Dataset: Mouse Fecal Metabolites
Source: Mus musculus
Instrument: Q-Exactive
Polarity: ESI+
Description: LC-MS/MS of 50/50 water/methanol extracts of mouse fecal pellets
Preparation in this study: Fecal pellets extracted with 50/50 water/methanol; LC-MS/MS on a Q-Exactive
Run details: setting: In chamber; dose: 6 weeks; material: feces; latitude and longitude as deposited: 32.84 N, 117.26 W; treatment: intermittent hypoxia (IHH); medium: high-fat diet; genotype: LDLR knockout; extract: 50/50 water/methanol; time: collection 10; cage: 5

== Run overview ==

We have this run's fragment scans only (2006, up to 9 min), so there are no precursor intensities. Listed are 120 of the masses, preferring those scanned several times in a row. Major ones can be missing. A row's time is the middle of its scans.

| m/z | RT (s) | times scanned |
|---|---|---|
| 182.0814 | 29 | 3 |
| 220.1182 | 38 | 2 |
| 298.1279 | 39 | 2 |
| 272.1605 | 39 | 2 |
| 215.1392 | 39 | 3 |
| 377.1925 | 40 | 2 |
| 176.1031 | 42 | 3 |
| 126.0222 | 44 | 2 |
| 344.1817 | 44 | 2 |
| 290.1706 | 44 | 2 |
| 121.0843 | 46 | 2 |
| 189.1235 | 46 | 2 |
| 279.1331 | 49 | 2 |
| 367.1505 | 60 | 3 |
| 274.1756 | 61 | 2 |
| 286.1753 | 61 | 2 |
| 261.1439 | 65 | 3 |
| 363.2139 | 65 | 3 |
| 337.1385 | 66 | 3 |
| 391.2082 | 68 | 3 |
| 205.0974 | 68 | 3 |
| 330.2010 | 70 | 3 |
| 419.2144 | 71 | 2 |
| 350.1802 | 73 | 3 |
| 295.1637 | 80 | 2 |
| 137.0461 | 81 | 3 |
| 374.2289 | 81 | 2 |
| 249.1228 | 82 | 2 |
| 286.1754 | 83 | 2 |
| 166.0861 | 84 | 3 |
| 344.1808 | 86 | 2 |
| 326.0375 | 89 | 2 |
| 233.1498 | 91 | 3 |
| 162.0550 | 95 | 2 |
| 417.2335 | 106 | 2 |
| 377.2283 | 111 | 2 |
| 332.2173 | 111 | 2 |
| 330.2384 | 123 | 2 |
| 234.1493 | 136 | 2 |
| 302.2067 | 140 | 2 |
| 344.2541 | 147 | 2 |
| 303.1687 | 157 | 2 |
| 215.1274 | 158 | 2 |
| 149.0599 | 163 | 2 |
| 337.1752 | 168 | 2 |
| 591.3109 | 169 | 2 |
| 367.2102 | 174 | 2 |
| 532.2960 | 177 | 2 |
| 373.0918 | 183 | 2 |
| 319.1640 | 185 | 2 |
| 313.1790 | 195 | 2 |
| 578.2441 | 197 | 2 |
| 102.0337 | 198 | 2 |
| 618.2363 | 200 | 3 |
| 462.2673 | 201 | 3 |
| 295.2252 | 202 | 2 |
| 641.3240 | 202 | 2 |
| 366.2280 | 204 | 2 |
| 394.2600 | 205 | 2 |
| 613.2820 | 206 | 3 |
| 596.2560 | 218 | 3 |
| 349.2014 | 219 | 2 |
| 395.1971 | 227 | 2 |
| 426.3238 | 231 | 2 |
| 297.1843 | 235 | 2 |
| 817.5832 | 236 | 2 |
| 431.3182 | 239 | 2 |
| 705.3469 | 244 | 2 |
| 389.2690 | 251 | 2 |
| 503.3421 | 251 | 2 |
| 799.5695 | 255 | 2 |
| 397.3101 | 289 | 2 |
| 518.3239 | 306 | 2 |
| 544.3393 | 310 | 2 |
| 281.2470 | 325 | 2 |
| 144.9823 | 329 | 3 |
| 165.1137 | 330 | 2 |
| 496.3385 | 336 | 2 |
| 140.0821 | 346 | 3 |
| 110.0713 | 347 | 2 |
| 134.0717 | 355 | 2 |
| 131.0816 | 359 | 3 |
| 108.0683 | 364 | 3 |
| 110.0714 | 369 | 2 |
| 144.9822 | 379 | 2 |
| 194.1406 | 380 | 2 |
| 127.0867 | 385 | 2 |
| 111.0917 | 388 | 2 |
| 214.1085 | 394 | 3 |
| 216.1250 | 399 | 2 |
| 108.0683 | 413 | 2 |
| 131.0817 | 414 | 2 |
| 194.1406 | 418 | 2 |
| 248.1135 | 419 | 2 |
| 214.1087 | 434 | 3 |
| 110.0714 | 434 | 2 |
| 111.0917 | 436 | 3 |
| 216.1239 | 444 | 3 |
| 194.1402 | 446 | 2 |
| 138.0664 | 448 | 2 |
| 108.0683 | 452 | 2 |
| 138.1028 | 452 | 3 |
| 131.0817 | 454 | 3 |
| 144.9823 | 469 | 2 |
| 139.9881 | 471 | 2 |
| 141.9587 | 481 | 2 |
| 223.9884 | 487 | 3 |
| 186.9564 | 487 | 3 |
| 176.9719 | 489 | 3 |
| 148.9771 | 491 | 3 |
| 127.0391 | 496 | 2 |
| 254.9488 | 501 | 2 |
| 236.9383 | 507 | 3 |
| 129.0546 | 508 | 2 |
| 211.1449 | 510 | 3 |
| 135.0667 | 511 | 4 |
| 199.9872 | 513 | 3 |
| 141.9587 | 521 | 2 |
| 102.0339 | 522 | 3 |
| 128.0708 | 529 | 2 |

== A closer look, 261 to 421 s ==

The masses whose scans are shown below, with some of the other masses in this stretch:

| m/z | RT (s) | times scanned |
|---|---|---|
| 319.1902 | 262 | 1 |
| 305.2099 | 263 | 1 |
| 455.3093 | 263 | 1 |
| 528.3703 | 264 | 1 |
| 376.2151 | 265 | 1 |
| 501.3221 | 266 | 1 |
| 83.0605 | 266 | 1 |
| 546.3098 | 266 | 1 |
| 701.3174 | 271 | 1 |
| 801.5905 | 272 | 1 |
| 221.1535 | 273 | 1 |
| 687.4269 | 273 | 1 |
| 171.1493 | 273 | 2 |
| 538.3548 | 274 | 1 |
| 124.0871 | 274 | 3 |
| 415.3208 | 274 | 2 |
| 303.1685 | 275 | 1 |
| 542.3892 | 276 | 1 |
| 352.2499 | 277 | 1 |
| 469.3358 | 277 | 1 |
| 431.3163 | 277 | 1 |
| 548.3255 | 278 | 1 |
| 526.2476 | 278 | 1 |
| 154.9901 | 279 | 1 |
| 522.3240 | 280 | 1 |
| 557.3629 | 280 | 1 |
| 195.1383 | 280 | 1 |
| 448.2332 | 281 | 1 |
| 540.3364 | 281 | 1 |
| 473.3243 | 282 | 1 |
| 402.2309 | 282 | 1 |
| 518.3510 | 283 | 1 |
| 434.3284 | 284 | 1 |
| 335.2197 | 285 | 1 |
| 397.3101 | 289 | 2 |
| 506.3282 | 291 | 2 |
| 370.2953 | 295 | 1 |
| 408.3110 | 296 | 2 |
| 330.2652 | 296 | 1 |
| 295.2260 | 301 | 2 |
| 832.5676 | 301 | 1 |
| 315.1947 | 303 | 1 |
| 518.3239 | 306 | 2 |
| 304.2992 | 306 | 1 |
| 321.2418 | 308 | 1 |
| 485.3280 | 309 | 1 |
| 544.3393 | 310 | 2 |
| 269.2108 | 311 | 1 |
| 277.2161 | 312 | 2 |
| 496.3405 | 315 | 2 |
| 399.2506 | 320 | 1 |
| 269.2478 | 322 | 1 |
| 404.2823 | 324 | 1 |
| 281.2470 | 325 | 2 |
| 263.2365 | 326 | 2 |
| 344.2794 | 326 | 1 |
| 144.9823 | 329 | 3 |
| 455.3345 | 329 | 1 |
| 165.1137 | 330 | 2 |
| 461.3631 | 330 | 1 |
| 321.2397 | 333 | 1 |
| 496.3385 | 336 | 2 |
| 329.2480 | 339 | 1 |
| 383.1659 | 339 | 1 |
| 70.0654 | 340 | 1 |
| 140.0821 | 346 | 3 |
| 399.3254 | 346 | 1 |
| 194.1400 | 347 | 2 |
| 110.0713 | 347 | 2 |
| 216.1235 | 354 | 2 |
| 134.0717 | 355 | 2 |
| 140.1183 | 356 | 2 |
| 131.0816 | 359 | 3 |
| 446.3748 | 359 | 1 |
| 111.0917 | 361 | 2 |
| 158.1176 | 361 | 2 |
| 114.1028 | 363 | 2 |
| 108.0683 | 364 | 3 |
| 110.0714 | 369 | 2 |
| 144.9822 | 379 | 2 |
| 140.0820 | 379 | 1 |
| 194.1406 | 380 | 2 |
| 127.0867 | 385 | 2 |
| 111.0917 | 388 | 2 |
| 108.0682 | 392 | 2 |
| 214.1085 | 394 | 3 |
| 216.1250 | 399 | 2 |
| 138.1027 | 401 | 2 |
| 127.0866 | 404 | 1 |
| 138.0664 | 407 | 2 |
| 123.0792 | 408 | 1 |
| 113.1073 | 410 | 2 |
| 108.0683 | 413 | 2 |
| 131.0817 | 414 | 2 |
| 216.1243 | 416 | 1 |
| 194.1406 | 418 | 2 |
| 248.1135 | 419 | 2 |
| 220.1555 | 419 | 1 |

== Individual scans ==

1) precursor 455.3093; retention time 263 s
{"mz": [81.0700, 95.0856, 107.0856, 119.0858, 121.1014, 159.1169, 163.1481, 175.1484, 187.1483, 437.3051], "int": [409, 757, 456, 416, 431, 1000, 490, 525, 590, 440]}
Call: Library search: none. No formula scored well. By mass alone: 163.1481 C12H19+, 159.1169 C12H15+, 121.1014 C9H13+, 119.0858 C9H11+, 107.0856 C8H11+, 95.0856 C7H11+, 81.0700 C6H9+.

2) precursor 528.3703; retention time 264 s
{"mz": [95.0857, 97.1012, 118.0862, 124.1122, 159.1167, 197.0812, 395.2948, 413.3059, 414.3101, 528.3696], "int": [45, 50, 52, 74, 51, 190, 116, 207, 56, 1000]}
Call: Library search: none. No formula scored well. By mass alone: 159.1167 C12H15+, 124.1122 C8H14N+, 118.0862 C5H12NO2+, 97.1012 C7H13+, 95.0857 C7H11+.

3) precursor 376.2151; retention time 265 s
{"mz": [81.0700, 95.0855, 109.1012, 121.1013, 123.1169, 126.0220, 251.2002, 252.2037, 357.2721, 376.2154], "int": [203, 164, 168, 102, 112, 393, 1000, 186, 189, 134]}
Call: A weak lead: FA 16:2;O amide of taurine, C18H33NO5S, [M+H]+. Estimated probability 0.63.
Peak formulas, by exact mass:
376.2154: C18H34NO5S+ precursor
251.2002: C16H27O2+
126.0220: C2H8NO3S+
123.1169: C9H15+
121.1013: C9H13+
109.1012: C8H13+
95.0855: C7H11+
81.0700: C6H9+

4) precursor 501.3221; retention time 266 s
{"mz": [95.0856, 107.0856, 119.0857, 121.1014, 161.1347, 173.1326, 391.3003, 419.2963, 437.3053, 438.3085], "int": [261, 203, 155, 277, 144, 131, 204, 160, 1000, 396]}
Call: Composition C30H45O6+; not identified further. A better scan would help confirm this. Estimated probability 0.97.
Peak formulas, by exact mass:
437.3053: C29H41O3+ (loss of CH2O2 + H2O)
419.2963: C29H39O2+
391.3003: C28H39O+
173.1326: C13H17+
121.1014: C9H13+
119.0857: C9H11+
107.0856: C8H11+
95.0856: C7H11+

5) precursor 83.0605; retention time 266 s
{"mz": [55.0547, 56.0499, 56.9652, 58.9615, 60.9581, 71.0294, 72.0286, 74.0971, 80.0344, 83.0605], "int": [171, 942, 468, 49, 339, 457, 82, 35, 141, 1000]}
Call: Composition C4H7N2+; not identified further. A better scan would help confirm this.

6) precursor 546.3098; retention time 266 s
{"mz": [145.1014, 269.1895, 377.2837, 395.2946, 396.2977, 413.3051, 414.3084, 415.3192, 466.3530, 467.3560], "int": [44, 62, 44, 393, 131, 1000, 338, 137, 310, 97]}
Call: Tentative composition C27H48NO8S+. A better scan would help confirm this.

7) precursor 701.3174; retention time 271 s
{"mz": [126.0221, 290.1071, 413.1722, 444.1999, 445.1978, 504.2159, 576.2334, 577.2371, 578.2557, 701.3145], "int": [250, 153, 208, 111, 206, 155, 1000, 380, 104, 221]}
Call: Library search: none. Formula candidates: C39H49N4O4S2+ 0.15.

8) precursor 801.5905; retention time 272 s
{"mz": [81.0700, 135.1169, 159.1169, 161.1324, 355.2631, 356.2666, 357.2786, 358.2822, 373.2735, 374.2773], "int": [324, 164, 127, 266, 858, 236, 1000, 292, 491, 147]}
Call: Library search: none. No formula scored well. By mass alone: 161.1324 C12H17+, 159.1169 C12H15+, 135.1169 C10H15+, 81.0700 C6H9+.

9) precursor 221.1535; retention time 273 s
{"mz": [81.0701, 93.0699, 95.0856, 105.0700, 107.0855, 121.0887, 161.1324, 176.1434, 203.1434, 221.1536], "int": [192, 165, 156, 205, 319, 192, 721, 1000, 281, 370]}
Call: Ion C14H21O2+, likely [M+H]+ of C14H20O2; structure open. Estimated probability 0.71.
Peak formulas, by exact mass:
221.1536: C14H21O2+ precursor
203.1434: C14H19O+ (loss of H2O)
161.1324: C12H17+ (loss of C2H4O2)
107.0855: C8H11+
105.0700: C8H9+
95.0856: C7H11+
93.0699: C7H9+
81.0701: C6H9+

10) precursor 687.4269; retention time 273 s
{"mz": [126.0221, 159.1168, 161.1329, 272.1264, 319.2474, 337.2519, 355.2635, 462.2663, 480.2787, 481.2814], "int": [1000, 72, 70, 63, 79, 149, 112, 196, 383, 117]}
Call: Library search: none. No formula scored well. By mass alone: 161.1329 C12H17+, 159.1168 C12H15+.

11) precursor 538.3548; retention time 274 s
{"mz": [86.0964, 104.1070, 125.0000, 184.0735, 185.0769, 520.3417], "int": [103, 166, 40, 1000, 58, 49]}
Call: Likely the lipid LPC 18:1;O (C26H52NO8P, [M+H]+). Estimated probability 0.89.
Peak formulas, by exact mass:
520.3417: C26H51NO7P+ (loss of H2O)
184.0735: C5H15NO4P+
125.0000: C2H6O4P+
104.1070: C5H14NO+
86.0964: C5H12N+

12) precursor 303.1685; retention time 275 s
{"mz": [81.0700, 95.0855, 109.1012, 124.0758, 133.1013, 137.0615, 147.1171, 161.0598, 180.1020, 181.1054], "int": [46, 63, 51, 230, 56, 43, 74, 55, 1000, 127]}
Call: Tentative composition C17H23N2O3+. Estimated probability 0.53.
Peak formulas, by exact mass:
180.1020: C10H14NO2+
161.0598: C10H9O2+
147.1171: C11H15+
133.1013: C10H13+
124.0758: C7H10NO+
109.1012: C8H13+
95.0855: C7H11+
81.0700: C6H9+

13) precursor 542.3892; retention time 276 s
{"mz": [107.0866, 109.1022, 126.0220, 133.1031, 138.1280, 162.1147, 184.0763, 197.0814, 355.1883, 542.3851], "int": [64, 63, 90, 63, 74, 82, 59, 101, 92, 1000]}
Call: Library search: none. No formula scored well. By mass alone: 138.1280 C9H16N+, 109.1022 C8H13+, 107.0866 C8H11+.

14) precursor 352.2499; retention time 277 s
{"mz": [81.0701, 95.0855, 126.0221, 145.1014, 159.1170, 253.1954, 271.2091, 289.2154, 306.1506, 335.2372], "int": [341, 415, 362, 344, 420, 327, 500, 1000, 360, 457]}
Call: Tentative composition C20H34NO4+.

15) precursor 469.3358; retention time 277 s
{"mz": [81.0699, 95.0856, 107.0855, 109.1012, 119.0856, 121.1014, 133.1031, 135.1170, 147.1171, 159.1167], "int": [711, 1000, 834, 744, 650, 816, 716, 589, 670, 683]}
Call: Ion C30H45O4+, likely [M+H]+ of C30H44O4; structure open. Estimated probability 0.78. Likely class: Prenol lipids.
Peak formulas, by exact mass:
159.1167: C12H15+
147.1171: C11H15+
135.1170: C10H15+
121.1014: C9H13+
119.0856: C9H11+
109.1012: C8H13+
107.0855: C8H11+
95.0856: C7H11+
81.0699: C6H9+

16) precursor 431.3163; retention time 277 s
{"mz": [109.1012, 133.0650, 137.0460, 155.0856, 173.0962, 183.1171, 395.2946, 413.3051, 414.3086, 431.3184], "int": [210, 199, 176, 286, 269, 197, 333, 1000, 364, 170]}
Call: Composition C27H43O4+; not identified further. A better scan would help confirm this. Estimated probability 0.96.
Peak formulas, by exact mass:
431.3184: C27H43O4+ precursor
413.3051: C27H41O3+ (loss of H2O)
395.2946: C27H39O2+ (loss of 2 H2O)
183.1171: C14H15+
173.0962: C12H13O+
155.0856: C12H11+
133.0650: C9H9O+
109.1012: C8H13+

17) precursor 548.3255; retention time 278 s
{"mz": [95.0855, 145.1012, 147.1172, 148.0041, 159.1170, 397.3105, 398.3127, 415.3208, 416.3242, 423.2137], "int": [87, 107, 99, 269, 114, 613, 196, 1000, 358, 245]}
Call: Tentative composition C27H50NO8S+.

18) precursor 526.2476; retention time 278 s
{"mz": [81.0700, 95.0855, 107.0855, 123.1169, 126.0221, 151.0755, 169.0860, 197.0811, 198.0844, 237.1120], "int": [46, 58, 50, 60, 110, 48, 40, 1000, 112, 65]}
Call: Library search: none. No formula scored well. By mass alone: 123.1169 C9H15+, 107.0855 C8H11+, 95.0855 C7H11+.

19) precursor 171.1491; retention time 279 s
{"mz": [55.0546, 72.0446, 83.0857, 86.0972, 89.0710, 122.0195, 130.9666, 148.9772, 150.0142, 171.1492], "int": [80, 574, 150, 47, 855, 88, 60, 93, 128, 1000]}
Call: Tentatively 3-Cyclohexyl-1,1-dimethylurea, CN(C)C(=O)NC1CCCCC1 (C9H18N2O, [M+H]+). Estimated probability 0.62.
Ranked candidates for C9H18N2O [M+H]+:
3-Cyclohexyl-1,1-dimethylurea, CN(C)C(=O)NC1CCCCC1: 0.62
none of these: 0.38
Peak formulas, by exact mass:
171.1492: C9H19N2O+ precursor
89.0710: C3H9N2O+ (loss of C6H10)
86.0972: C5H12N+ (loss of C4H7NO)
83.0857: C6H11+ (loss of C3H8N2O)
72.0446: C3H6NO+ (loss of C6H13N)
55.0546: C4H7+

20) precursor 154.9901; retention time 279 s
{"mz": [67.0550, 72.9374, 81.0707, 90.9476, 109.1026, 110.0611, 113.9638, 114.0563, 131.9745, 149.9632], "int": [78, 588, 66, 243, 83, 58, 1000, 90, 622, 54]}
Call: Likely inorganic or metal-containing ion. Estimated probability 0.80.

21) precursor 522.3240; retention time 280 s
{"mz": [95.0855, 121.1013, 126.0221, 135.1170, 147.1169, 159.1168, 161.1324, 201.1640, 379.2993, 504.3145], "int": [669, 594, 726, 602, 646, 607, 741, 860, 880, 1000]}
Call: Tentative composition C29H48NO5S+. Estimated probability 0.76.
Peak formulas, by exact mass:
504.3145: C29H46NO4S+ (loss of H2O)
379.2993: C27H39O+
201.1640: C15H21+
161.1324: C12H17+
159.1168: C12H15+
147.1169: C11H15+
135.1170: C10H15+
126.0221: C2H8NO3S+
121.1013: C9H13+
95.0855: C7H11+

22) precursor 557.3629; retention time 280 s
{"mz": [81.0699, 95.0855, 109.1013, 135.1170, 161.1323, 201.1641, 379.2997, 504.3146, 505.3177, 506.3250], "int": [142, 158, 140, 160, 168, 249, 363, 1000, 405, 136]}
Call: Ion C29H53N2O6S+, likely [M+NH4]+ of C29H49NO6S; structure open. Estimated probability 0.81.
Peak formulas, by exact mass:
504.3146: C29H46NO4S+ (loss of 2 H2O + NH3)
201.1641: C15H21+
161.1323: C12H17+
135.1170: C10H15+
109.1013: C8H13+
95.0855: C7H11+
81.0699: C6H9+

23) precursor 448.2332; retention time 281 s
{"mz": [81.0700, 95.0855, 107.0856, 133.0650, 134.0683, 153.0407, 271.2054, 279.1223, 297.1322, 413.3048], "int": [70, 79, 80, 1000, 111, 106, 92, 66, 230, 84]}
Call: Ion C24H34NO7+, likely [M+NH4]+ of C24H30O7; structure open. Estimated probability 0.84.
Peak formulas, by exact mass:
297.1322: C15H21O6+
279.1223: C15H19O5+
271.2054: C19H27O+
133.0650: C9H9O+
107.0856: C8H11+
95.0855: C7H11+
81.0700: C6H9+

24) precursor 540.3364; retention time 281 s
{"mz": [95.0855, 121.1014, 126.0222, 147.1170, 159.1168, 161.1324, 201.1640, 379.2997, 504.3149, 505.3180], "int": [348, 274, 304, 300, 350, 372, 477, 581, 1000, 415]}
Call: Elutes with scan 22, and the two masses fit one molecule, C29H49NO6S, as [M+NH4]+ there and [M+H]+ here. So this ion is probably C29H50NO6S+.
Peak formulas, by exact mass:
504.3149: C29H46NO4S+ (loss of 2 H2O)
379.2997: C27H39O+
201.1640: C15H21+
161.1324: C12H17+
159.1168: C12H15+
147.1170: C11H15+
126.0222: C2H8NO3S+
121.1014: C9H13+
95.0855: C7H11+

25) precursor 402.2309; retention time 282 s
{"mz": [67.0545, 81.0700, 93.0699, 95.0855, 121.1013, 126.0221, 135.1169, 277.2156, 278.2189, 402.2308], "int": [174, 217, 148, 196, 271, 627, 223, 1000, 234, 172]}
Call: A weak lead: FA 18:3;O amide of taurine, C20H35NO5S, [M+H]+. Estimated probability 0.62.
Peak formulas, by exact mass:
402.2308: C20H36NO5S+ precursor
277.2156: C18H29O2+
135.1169: C10H15+
126.0221: C2H8NO3S+
121.1013: C9H13+
95.0855: C7H11+
93.0699: C7H9+
81.0700: C6H9+
67.0545: C5H7+

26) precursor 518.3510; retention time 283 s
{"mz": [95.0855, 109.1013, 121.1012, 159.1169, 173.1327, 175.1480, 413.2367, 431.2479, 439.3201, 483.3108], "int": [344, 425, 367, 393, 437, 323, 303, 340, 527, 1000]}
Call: Tentative composition C30H48NO6+. Estimated probability 0.53.
Peak formulas, by exact mass:
483.3108: C30H43O5+ (loss of H2O + NH3)
439.3201: C29H43O3+ (loss of CH5NO3)
175.1480: C13H19+
173.1327: C13H17+
159.1169: C12H15+
121.1012: C9H13+
109.1013: C8H13+
95.0855: C7H11+

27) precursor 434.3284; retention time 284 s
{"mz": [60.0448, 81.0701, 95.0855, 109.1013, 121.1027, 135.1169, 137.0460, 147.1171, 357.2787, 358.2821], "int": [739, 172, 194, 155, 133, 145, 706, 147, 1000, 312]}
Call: Composition C26H44NO4+; not identified further. A better scan would help confirm this. Estimated probability 0.93.
Peak formulas, by exact mass:
357.2787: C24H37O2+ (loss of C2H7NO2)
147.1171: C11H15+
135.1169: C10H15+
109.1013: C8H13+
95.0855: C7H11+
81.0701: C6H9+

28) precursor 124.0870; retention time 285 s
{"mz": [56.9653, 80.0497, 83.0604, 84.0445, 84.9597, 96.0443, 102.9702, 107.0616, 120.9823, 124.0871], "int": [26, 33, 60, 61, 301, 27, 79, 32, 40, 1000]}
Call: Tentative composition C6H10N3+. This spectrum alone may not be enough to confirm it.

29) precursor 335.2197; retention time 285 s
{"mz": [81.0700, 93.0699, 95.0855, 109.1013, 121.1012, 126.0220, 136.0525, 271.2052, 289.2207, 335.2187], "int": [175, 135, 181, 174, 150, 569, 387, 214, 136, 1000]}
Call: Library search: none. No formula scored well. Precursor loses CH2O2 + H2O to 271.2052. By mass alone: 121.1012 C9H13+, 109.1013 C8H13+, 95.0855 C7H11+, 93.0699 C7H9+, 81.0700 C6H9+.

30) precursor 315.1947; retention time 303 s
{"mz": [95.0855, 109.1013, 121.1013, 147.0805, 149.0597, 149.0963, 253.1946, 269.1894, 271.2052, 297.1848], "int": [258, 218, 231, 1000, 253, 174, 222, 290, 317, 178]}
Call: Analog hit: 7-ethenyl-1,4a,7-trimethyl-6-oxo-2,3,4,8,8a,9,10,10a-octahydrophenanthrene-1-carboxylic acid | C=CC1(C)CC2CCC3C(C)(C(=O)O)CCCC3(C)C2=CC1=O | [M+H]+ | delta -2.0157 | -H2. That gives C20H26O3 ([M+H]+). The link is tentative.
Peak formulas, by exact mass:
271.2052: C19H27O+ (loss of CO2)
269.1894: C19H25O+ (loss of CH2O2)
253.1946: C19H25+ (loss of CH2O3)
149.0963: C10H13O+
147.0805: C10H11O+
121.1013: C9H13+
109.1013: C8H13+
95.0855: C7H11+

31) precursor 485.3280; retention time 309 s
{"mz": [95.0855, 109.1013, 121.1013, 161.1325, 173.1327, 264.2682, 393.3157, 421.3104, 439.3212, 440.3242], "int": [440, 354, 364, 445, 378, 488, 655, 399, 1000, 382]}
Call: Composition C30H45O5+; not identified further. Estimated probability 0.97.
Ranked candidates for C30H44O5 [M+H]+:
C=C(C)C1CCC2(C(=O)O)CCC3(C(=O)O)C(CCC4C5(C)CCC(=O)C(C)(C)C5CCC43C)C12: 0.25
none of these: 0.75
Peak formulas, by exact mass:
439.3212: C29H43O3+ (loss of CH2O2)
421.3104: C29H41O2+ (loss of CH2O2 + H2O)
393.3157: C28H41O+ (loss of C2H4O4)
173.1327: C13H17+
161.1325: C12H17+
121.1013: C9H13+
109.1013: C8H13+
95.0855: C7H11+

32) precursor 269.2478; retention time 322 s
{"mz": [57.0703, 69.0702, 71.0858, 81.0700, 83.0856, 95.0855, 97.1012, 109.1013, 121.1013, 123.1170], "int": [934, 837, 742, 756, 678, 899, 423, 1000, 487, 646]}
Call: Level 3: related to FA 18:1, with -CH2 (-14.0157 Da). So [M+H]+ of C17H32O2. Suggests one CH2 fewer (demethylated form or lower homolog). The link is tentative.
Peak formulas, by exact mass:
123.1170: C9H15+
121.1013: C9H13+
109.1013: C8H13+
97.1012: C7H13+
95.0855: C7H11+
83.0856: C6H11+
81.0700: C6H9+
71.0858: C5H11+
69.0702: C5H9+
57.0703: C4H9+

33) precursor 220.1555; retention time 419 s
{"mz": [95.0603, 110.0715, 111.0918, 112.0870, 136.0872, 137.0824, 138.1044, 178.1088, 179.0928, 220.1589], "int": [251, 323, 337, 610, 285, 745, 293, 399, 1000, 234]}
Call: Tentative composition C11H18N5+. Estimated probability 0.52.
Peak formulas, by exact mass:
178.1088: C8H12N5+ (loss of C3H6)
137.0824: C6H9N4+ (loss of C5H9N)
136.0872: C7H10N3+ (loss of C4H8N2)
112.0870: C5H10N3+
111.0918: C6H11N2+
110.0715: C5H8N3+
95.0603: C5H7N2+

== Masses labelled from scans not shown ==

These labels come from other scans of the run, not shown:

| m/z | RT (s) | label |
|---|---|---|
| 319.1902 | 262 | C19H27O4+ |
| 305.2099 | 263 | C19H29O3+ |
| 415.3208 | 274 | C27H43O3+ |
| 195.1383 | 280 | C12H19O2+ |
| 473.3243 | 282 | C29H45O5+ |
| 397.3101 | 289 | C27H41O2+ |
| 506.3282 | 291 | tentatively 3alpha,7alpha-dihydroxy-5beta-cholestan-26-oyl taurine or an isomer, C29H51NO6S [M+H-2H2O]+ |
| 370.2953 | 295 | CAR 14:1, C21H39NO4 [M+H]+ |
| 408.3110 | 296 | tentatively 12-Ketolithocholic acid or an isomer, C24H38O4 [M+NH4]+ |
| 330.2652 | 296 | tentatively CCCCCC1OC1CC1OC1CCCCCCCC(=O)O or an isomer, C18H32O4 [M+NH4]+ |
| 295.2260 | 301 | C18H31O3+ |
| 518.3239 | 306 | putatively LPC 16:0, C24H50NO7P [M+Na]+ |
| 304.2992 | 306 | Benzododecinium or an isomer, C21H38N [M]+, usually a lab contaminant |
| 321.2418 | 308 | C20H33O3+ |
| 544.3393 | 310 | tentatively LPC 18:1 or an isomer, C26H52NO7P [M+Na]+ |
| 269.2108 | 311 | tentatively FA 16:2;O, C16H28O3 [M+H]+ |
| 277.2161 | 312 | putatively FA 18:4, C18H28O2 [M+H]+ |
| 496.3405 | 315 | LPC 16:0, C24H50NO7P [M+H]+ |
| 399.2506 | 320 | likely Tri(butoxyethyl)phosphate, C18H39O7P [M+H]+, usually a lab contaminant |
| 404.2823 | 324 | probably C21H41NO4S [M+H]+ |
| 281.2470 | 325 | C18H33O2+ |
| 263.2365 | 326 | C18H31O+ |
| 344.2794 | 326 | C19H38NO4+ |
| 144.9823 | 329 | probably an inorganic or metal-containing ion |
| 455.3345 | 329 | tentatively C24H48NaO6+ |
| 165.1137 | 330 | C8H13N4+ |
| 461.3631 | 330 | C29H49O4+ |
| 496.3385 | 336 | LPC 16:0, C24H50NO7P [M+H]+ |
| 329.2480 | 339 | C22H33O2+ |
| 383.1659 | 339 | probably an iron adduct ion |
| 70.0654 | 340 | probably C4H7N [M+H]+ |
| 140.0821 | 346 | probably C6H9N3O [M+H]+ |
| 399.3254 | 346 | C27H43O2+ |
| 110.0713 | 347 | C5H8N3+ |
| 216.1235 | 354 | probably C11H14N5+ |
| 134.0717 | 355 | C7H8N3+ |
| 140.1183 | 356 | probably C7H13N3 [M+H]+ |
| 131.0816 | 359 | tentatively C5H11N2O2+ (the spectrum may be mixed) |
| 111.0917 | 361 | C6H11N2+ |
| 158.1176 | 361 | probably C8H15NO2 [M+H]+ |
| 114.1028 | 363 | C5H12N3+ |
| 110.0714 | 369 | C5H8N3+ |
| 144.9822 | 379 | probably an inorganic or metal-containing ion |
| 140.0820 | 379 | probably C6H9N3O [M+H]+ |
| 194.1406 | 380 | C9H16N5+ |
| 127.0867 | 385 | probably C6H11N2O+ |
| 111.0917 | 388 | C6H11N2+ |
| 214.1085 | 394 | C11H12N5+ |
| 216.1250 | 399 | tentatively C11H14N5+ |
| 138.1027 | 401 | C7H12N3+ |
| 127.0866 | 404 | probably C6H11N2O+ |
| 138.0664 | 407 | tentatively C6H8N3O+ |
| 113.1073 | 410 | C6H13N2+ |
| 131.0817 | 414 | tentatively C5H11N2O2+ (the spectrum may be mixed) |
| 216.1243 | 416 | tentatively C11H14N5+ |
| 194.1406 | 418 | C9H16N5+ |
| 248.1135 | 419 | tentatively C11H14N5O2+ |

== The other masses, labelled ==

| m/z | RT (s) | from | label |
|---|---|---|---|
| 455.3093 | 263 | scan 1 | unknown |
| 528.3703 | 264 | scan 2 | unknown |
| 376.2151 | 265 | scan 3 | tentatively FA 16:2;O amide of taurine, C18H33NO5S [M+H]+ |
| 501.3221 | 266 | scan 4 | probably C30H45O6+ |
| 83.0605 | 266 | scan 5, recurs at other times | probably C4H7N2+ (perhaps background, or a peak's tail) |
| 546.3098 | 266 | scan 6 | tentatively C27H48NO8S+ |
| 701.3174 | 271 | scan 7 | unknown |
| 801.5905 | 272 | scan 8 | unknown |
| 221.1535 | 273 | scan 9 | probably C14H20O2 [M+H]+ |
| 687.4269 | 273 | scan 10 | unknown |
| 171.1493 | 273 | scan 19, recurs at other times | tentatively 3-Cyclohexyl-1,1-dimethylurea, C9H18N2O [M+H]+ (perhaps background, or a peak's tail) |
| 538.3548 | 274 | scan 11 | likely LPC 18:1;O, C26H52NO8P [M+H]+ |
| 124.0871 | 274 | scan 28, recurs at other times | tentatively C6H10N3+ (perhaps background, or a peak's tail) |
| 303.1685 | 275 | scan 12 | tentatively C17H23N2O3+ |
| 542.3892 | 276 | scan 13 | unknown |
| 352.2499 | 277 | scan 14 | tentatively C20H34NO4+ |
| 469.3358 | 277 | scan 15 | probably C30H44O4 [M+H]+ |
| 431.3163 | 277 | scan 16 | probably C27H43O4+ |
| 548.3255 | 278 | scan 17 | tentatively C27H50NO8S+ |
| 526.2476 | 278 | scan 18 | unknown |
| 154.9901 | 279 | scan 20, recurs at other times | probably an inorganic or metal-containing ion (perhaps background, or a peak's tail) |
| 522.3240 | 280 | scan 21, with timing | probably [M+H-H2O]+ of the molecule that gives 557.3629 (C29H49NO6S) |
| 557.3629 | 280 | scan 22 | probably C29H49NO6S [M+NH4]+ |
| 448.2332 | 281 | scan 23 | probably C24H30O7 [M+NH4]+ |
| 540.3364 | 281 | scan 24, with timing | probably [M+H]+ of the molecule that gives 557.3629 (C29H49NO6S) |
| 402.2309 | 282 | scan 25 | tentatively FA 18:3;O amide of taurine, C20H35NO5S [M+H]+ |
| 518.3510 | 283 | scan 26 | tentatively C30H48NO6+ |
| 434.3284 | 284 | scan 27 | probably C26H44NO4+ |
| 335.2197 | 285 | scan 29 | unknown |
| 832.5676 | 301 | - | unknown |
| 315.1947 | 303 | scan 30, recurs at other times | probably C20H26O3 [M+H]+ (perhaps background, or a peak's tail) |
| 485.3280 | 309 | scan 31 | C30H45O5+ |
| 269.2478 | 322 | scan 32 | probably C17H32O2 [M+H]+ |
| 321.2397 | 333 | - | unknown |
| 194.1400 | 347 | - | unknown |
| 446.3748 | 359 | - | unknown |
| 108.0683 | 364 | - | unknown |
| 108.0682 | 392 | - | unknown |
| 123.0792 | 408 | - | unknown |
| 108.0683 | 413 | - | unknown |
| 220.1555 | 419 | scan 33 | tentatively C11H18N5+ |

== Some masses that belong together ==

- At 280 s, 3 masses probably come from one molecule, C29H49NO6S: 557.3629 [M+NH4]+, 540.3364 [M+H]+ and 522.3240 [M+H-H2O]+.